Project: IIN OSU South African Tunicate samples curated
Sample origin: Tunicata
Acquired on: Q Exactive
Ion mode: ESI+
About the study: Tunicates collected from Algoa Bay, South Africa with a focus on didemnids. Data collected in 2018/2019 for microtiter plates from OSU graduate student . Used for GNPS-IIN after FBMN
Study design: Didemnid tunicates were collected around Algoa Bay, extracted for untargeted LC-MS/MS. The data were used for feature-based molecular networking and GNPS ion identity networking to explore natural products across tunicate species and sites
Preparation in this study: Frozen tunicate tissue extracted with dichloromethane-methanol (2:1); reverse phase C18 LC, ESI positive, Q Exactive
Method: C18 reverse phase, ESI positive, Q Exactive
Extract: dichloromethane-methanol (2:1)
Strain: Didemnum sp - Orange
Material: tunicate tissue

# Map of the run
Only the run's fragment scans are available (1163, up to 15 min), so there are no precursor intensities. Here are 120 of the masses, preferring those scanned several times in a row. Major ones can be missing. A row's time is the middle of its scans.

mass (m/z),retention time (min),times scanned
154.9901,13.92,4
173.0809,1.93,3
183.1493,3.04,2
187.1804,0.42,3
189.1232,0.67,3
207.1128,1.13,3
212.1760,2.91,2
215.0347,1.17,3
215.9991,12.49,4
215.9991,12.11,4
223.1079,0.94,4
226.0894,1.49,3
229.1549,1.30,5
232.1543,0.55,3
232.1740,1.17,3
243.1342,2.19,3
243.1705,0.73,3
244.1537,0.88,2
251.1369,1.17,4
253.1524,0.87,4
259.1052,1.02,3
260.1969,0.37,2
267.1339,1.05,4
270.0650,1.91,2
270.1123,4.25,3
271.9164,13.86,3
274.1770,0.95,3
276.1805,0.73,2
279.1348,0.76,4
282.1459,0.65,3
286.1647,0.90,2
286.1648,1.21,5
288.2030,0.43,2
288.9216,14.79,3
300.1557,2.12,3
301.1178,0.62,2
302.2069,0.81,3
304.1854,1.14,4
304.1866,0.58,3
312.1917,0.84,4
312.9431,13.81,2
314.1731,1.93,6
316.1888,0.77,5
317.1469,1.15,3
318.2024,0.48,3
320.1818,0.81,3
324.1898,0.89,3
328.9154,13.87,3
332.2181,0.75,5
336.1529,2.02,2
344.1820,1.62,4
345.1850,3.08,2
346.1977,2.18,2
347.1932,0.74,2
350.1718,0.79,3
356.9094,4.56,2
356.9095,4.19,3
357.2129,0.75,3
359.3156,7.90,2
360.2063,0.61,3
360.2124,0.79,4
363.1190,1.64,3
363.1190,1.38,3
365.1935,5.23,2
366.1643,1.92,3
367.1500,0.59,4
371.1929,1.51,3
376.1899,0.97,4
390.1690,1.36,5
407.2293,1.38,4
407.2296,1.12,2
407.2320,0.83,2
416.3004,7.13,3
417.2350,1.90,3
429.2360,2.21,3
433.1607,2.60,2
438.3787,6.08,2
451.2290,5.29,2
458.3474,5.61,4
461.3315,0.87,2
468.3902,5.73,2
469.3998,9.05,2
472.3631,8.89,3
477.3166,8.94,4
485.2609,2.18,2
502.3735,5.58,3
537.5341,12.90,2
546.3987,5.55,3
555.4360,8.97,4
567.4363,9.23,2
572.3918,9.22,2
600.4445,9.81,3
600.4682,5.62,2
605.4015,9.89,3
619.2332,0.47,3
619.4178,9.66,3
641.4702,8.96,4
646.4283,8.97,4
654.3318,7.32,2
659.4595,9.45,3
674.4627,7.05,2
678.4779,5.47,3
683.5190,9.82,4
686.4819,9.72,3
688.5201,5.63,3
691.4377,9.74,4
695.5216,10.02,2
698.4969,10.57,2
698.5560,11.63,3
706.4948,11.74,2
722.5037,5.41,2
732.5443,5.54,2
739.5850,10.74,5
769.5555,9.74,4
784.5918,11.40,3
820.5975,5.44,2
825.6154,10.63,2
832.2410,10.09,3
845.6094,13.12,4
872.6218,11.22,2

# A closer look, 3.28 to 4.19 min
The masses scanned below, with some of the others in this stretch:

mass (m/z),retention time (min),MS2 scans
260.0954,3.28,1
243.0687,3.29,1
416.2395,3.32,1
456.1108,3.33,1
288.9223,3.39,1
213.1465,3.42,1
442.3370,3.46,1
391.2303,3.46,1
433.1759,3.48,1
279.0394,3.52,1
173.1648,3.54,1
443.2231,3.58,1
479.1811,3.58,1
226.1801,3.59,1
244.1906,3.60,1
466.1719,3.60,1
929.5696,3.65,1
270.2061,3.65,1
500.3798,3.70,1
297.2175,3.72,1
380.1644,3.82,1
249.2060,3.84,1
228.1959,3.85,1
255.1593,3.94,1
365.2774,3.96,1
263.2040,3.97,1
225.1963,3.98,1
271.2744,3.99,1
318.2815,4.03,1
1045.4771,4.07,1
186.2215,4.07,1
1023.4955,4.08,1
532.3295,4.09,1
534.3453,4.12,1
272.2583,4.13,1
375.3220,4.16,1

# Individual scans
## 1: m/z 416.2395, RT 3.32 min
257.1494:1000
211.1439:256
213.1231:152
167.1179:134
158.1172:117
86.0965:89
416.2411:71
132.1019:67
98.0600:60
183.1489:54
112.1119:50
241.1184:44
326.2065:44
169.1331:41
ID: Candidate ion formulas, none certain: C19H34N3O7+, score 0.72. If right, neutral C19H33N3O7, [M+H]+. Under C19H34N3O7+: assigned ions: 326.2065 C16H28N3O4+, 257.1494 C12H21N2O4+, 241.1184 C11H17N2O4+, 213.1231 C10H17N2O3+, 211.1439 C11H19N2O2+, 183.1489 C10H19N2O+, 169.1331 C9H17N2O+, 167.1179 C9H15N2O+, 158.1172 C8H16NO2+, 132.1019 C6H14NO2+, 112.1119 C7H14N+, 98.0600 C5H8NO+, 86.0965 C5H12N+.

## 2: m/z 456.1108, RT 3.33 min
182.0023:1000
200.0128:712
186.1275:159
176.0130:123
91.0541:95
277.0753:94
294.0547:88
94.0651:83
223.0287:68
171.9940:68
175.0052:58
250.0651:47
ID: Small ions: 94.0651 C6H8N+, 91.0541 C7H7+. Candidate ion formulas, none certain: C23H22NO7S+, score 0.25; C15H26N3O9S2+, score 0.23.

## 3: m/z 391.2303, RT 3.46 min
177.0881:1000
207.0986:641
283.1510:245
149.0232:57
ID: Hexa(methoxymethyl)melamine, C15H30N6O6, [M+H]+, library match (level 2). SMILES COCN(COC)c1nc(N(COC)COC)nc(N(COC)COC)n1. Class: Organonitrogen compounds.
Fragment ions:
m/z 283.1510 C13H21N3O4+•
m/z 177.0881 C7H9N6+

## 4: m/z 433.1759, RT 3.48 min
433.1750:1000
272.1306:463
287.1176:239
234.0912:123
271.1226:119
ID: Losses from the precursor: C6H10O4 to 287.1176, C6H10O5 to 271.1226. Candidate ion formulas, none certain: C25H25N2O5+, score 0.27.

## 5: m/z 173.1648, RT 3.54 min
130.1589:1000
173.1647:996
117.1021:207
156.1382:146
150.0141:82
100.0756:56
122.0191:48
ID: Likely formula C9H20N2O ([M+H]+, ion C9H21N2O+). Likely class: Organic carbonic acids and derivatives.
Fragment ions:
m/z 173.1647 C9H21N2O+ (precursor)
m/z 156.1382 C9H18NO+ loss of NH3
m/z 130.1589 C8H20N+ loss of HNCO
m/z 117.1021 C5H13N2O+ loss of C4H8
m/z 100.0756 C5H10NO+ loss of C4H11N
Chance of each structure for C9H20N2O [M+H]+:
1,1-dibutylurea, CCCCN(CCCC)C(N)=O: 0.46
other: 0.54

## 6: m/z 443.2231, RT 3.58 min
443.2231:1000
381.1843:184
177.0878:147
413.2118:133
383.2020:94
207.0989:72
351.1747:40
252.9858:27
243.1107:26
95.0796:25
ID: [M+Na]+ of C16H32N6O7; a weak lead is COCOCN(COC)c1nc(N(COC)COC)nc(N(COC)COC)n1 or something close to it. Likely class: Organonitrogen compounds.
Fragment ions:
m/z 443.2231 C16H32N6NaO7+ (precursor)
m/z 413.2118 C15H30N6NaO6+ loss of CH2O
m/z 383.2020 C14H28N6NaO5+ loss of C2H4O2
m/z 381.1843 C14H26N6NaO5+ loss of C2H6O2
m/z 351.1747 C13H24N6NaO4+ loss of C3H8O3
Chance of each structure for C16H32N6O7 [M+Na]+:
COCOCN(COC)c1nc(N(COC)COC)nc(N(COC)COC)n1: 0.27
COCN(COC)c1nc(N(COC)COC)nc(N(COC)COCCO)n1 (in silico): 0.12
other: 0.61

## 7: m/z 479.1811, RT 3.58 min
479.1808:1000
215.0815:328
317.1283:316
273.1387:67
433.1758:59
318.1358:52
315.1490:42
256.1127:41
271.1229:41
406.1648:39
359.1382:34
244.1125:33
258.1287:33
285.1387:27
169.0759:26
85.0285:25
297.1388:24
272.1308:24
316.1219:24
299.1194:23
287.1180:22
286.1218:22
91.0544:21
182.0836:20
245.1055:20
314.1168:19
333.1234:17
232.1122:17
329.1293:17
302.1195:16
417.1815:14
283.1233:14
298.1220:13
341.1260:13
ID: Likely formula C26H26N2O7 ([M+H]+, ion C26H27N2O7+).
Fragment ions:
m/z 479.1808 C26H27N2O7+ (precursor)
m/z 433.1758 C25H25N2O5+ loss of CH2O2
m/z 417.1815 C25H25N2O4+ loss of CH2O3
m/z 406.1648 C24H24NO5+ loss of C2H3NO2
m/z 359.1382 C22H19N2O3+ loss of C4H8O4
m/z 333.1234 C20H17N2O3+ loss of C6H10O4
m/z 329.1293 C21H17N2O2+ loss of C5H10O5
m/z 318.1358 C20H18N2O2+•
m/z 317.1283 C20H17N2O2+ loss of C6H10O5
m/z 315.1490 C21H19N2O+ loss of C5H8O6
m/z 314.1168 C21H16NO2+ loss of C5H11NO5
m/z 299.1194 C20H15N2O+ loss of C6H12O6
m/z 298.1220 C21H16NO+ loss of C5H11NO6
m/z 297.1388 C21H17N2+ loss of C5H10O7
m/z 287.1180 C19H15N2O+ loss of C7H12O6
m/z 286.1218 C20H16NO+ loss of C6H11NO6
m/z 285.1387 C20H17N2+ loss of C6H10O7
m/z 283.1233 C20H15N2+ loss of C6H12O7
m/z 273.1387 C19H17N2+
m/z 271.1229 C19H15N2+
m/z 258.1287 C19H16N+
m/z 256.1127 C19H14N+
m/z 244.1125 C18H14N+
m/z 232.1122 C17H14N+
m/z 215.0815 C12H11N2O2+
m/z 169.0759 C11H9N2+
m/z 91.0544 C7H7+
m/z 85.0285 C4H5O2+

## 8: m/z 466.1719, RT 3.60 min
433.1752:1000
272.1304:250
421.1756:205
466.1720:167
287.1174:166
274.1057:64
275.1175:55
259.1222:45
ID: Unknown.

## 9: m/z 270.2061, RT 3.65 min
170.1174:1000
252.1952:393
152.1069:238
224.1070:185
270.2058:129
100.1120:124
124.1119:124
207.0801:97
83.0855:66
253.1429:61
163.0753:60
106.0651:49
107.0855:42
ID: Likely formula C15H27NO3 ([M+H]+, ion C15H28NO3+).
Fragment ions:
m/z 270.2058 C15H28NO3+ (precursor)
m/z 252.1952 C15H26NO2+ loss of H2O
m/z 170.1174 C9H16NO2+ loss of C6H12O
m/z 152.1069 C9H14NO+ loss of C6H14O2
m/z 124.1119 C8H14N+ loss of C7H14O3
m/z 107.0855 C8H11+ loss of C7H17NO3
m/z 106.0651 C7H8N+
m/z 100.1120 C6H14N+ loss of C9H14O3
m/z 83.0855 C6H11+ loss of C9H17NO3

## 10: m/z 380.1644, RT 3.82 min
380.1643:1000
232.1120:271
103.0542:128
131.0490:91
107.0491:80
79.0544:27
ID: Likely formula C26H22NO2 ([M]+, ion C26H22NO2+).
Fragment ions:
m/z 380.1643 C26H22NO2+ (precursor)
m/z 232.1120 C17H14N+ loss of C9H8O2
m/z 131.0490 C9H7O+
m/z 107.0491 C7H7O+
m/z 103.0542 C8H7+
m/z 79.0544 C6H7+
Chance of each structure for C26H22NO2 [M]+:
O=C(O)C(Cc1ccccc1)[n+]1cc(-c2ccccc2)cc(-c2ccccc2)c1 (in silico): 0.07
O=C(O)C(Cc1ccccc1)[n+]1c(-c2ccccc2)cccc1-c1ccccc1 (in silico): 0.05
other: 0.88

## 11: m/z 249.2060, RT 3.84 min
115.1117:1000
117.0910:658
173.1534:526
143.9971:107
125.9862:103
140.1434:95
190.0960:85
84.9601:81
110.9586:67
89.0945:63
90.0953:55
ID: Likely formula C13H28O4 ([M+H]+, ion C13H29O4+). Likely class: Organooxygen compounds.
Fragment ions:
m/z 173.1534 C10H21O2+ loss of C3H8O2
m/z 117.0910 C6H13O2+ loss of C7H16O2
m/z 115.1117 C7H15O+ loss of C6H14O3

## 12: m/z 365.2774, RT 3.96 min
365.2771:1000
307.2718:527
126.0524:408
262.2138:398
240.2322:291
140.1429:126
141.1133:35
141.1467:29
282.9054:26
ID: [M+Na]+ of C19H38N2O3: Lauramidopropyl betaine, CCCCCCCCCCCC(=O)NCCC[N+](C)(C)CC(=O)[O-], or an isomer much like it. Likely class: Carboxylic acids and derivatives.
Fragment ions:
m/z 365.2771 C19H38N2NaO3+ (precursor)
m/z 307.2718 C17H36N2NaO+ loss of C2H2O2
m/z 262.2138 C15H29NNaO+ loss of C4H9NO2
m/z 240.2322 C15H30NO+ loss of C4H8NNaO2
m/z 140.1429 C9H18N+
m/z 126.0524 C4H9NNaO2+

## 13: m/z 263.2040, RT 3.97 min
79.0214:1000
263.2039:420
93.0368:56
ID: Ion formula C14H31O2S+; adduct and structure open.
Fragment ions:
m/z 263.2039 C14H31O2S+ (precursor)
m/z 93.0368 C3H9OS+ loss of C11H22O
m/z 79.0214 C2H7OS+ loss of C12H24O
Chance of each structure for C14H31O2S [M]+:
CCCCCCCCCCC(O)C[S+](C)(C)=O (in silico): 0.15
C[S+](C)(=O)CCCCCCCCCCCCO (in silico): 0.03
other: 0.82

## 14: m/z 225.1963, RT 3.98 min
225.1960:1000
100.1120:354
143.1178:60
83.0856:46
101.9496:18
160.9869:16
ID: Best structure, with high confidence: Dicyclohexylurea, O=C(NC1CCCCC1)NC1CCCCC1 (C13H24N2O, [M+H]+). Likely class: Organic carbonic acids and derivatives.
Fragment ions:
m/z 225.1960 C13H25N2O+ (precursor)
m/z 143.1178 C7H15N2O+ loss of C6H10
m/z 100.1120 C6H14N+ loss of C7H11NO
m/z 83.0856 C6H11+ loss of C7H14N2O
Chance of each structure for C13H24N2O [M+H]+:
Dicyclohexylurea, O=C(NC1CCCCC1)NC1CCCCC1: 0.97
other: 0.03

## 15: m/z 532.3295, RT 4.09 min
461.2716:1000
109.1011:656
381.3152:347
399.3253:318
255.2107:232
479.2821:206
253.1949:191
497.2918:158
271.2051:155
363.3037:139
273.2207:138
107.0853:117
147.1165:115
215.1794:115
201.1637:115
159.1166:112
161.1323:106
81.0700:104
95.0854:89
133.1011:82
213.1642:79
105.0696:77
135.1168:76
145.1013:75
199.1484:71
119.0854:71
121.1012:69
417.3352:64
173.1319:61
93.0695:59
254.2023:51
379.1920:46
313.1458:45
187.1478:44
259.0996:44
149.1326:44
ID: Likely formula C27H46O7S ([M+NH4]+, ion C27H50NO7S+). Likely class: Steroids and steroid derivatives.
Fragment ions:
m/z 497.2918 C27H45O6S+ loss of H2O + NH3
m/z 479.2821 C27H43O5S+ loss of 2 H2O + NH3
m/z 461.2716 C27H41O4S+
m/z 313.1458 C16H25O4S+
m/z 273.2207 C19H29O+
m/z 271.2051 C19H27O+
m/z 259.0996 C12H19O4S+
m/z 255.2107 C19H27+
m/z 253.1949 C19H25+
m/z 215.1794 C16H23+
m/z 213.1642 C16H21+
m/z 201.1637 C15H21+
m/z 199.1484 C15H19+
m/z 187.1478 C14H19+
m/z 173.1319 C13H17+
m/z 161.1323 C12H17+
m/z 159.1166 C12H15+
m/z 149.1326 C11H17+
m/z 147.1165 C11H15+
m/z 145.1013 C11H13+
m/z 135.1168 C10H15+
m/z 133.1011 C10H13+
m/z 121.1012 C9H13+
m/z 119.0854 C9H11+
m/z 109.1011 C8H13+
m/z 107.0853 C8H11+
m/z 105.0696 C8H9+
m/z 95.0854 C7H11+
m/z 93.0695 C7H9+
m/z 81.0700 C6H9+

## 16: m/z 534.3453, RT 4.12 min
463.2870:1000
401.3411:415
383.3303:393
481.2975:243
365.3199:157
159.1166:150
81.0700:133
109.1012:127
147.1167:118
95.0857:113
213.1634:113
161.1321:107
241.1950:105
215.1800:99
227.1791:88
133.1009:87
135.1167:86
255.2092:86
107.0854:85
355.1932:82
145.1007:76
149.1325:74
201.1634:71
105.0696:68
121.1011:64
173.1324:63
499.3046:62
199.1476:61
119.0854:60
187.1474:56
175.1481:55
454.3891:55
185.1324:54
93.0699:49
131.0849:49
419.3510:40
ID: Likely formula C27H48O7S ([M+NH4]+, ion C27H52NO7S+). Likely class: Steroids and steroid derivatives.
Fragment ions:
m/z 481.2975 C27H45O5S+ loss of 2 H2O + NH3
m/z 463.2870 C27H43O4S+
m/z 454.3891 C27H52NO4+ loss of SO3
m/z 255.2092 C19H27+
m/z 241.1950 C18H25+
m/z 227.1791 C17H23+
m/z 215.1800 C16H23+
m/z 213.1634 C16H21+
m/z 201.1634 C15H21+
m/z 199.1476 C15H19+
m/z 187.1474 C14H19+
m/z 185.1324 C14H17+
m/z 175.1481 C13H19+
m/z 173.1324 C13H17+
m/z 161.1321 C12H17+
m/z 159.1166 C12H15+
m/z 149.1325 C11H17+
m/z 147.1167 C11H15+
m/z 145.1007 C11H13+
m/z 135.1167 C10H15+
m/z 133.1009 C10H13+
m/z 131.0849 C10H11+
m/z 121.1011 C9H13+
m/z 119.0854 C9H11+
m/z 109.1012 C8H13+
m/z 107.0854 C8H11+
m/z 105.0696 C8H9+
m/z 95.0857 C7H11+
m/z 93.0699 C7H9+
m/z 81.0700 C6H9+
Chance of each structure for C27H48O7S [M+NH4]+:
CC(CCCC(C)C1CCC2C3C(O)CC4CC(O)CCC4(C)C3CC(O)C12C)COS(=O)(=O)O (in silico): 0.13
other: 0.87

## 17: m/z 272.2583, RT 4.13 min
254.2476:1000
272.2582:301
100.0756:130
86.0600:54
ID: Likely formula C16H33NO2 ([M+H]+, ion C16H34NO2+).
Fragment ions:
m/z 272.2582 C16H34NO2+ (precursor)
m/z 254.2476 C16H32NO+ loss of H2O
m/z 100.0756 C5H10NO+ loss of C11H24O
m/z 86.0600 C4H8NO+ loss of C12H26O
Chance of each structure for C16H33NO2 [M+H]+:
CCCCCCCCCCCCN1CCOC(O)C1 (in silico): 0.11
other: 0.89

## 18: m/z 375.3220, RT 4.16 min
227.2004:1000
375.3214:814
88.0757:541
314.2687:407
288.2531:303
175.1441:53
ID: Likely formula C20H42N2O4 ([M+H]+, ion C20H43N2O4+).
Fragment ions:
m/z 375.3214 C20H43N2O4+ (precursor)
m/z 314.2687 C18H36NO3+ loss of C2H7NO
m/z 288.2531 C16H34NO3+ loss of C4H9NO
m/z 227.2004 C14H27O2+ loss of C6H16N2O2
m/z 175.1441 C8H19N2O2+
m/z 88.0757 C4H10NO+
Chance of each structure for C20H42N2O4 [M+H]+:
CCCCCCCCCCCC(=O)OCCN(CCO)CCNCCO (in silico): 0.17
other: 0.83

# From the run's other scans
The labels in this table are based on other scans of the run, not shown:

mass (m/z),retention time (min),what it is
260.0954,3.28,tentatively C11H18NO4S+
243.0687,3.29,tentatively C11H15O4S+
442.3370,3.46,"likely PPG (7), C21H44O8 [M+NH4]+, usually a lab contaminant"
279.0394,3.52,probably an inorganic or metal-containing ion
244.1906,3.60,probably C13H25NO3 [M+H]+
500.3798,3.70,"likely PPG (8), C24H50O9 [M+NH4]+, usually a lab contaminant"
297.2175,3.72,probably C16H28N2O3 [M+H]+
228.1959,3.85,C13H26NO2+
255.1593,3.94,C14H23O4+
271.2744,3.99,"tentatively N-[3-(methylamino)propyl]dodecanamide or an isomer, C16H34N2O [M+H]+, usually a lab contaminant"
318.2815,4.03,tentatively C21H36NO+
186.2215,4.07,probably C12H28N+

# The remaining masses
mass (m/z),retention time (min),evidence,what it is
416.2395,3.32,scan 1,unlabelled
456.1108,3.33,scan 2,unlabelled
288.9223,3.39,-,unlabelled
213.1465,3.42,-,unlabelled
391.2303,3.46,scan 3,"putatively Hexa(methoxymethyl)melamine, C15H30N6O6 [M+H]+, usually a lab contaminant"
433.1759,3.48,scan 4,unlabelled
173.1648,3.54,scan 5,probably C9H20N2O [M+H]+
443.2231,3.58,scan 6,"tentatively COCOCN(COC)c1nc(N(COC)COC)nc(N(COC)COC)n1 or an isomer, C16H32N6O7 [M+Na]+, usually a lab contaminant"
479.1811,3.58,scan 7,probably C26H26N2O7 [M+H]+
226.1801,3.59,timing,probably [M+H-H2O]+ of the molecule that gives 244.1906 (C13H25NO3)
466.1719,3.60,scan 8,unlabelled
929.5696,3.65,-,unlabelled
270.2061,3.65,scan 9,probably C15H27NO3 [M+H]+
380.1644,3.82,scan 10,probably C26H22NO2 [M]+
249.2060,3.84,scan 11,probably C13H28O4 [M+H]+
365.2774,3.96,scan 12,"Lauramidopropyl betaine or an isomer, C19H38N2O3 [M+Na]+, usually a lab contaminant"
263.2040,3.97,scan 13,C14H31O2S+
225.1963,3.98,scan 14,"Dicyclohexylurea, C13H24N2O [M+H]+, usually a lab contaminant"
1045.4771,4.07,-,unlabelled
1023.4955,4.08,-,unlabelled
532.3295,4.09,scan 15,probably C27H46O7S [M+NH4]+
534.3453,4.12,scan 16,probably C27H48O7S [M+NH4]+
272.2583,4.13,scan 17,probably C16H33NO2 [M+H]+
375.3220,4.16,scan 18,probably C20H42N2O4 [M+H]+

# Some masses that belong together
- At 3.60 min, 2 masses probably come from one molecule, C13H25NO3: 244.1906 [M+H]+ and 226.1801 [M+H-H2O]+.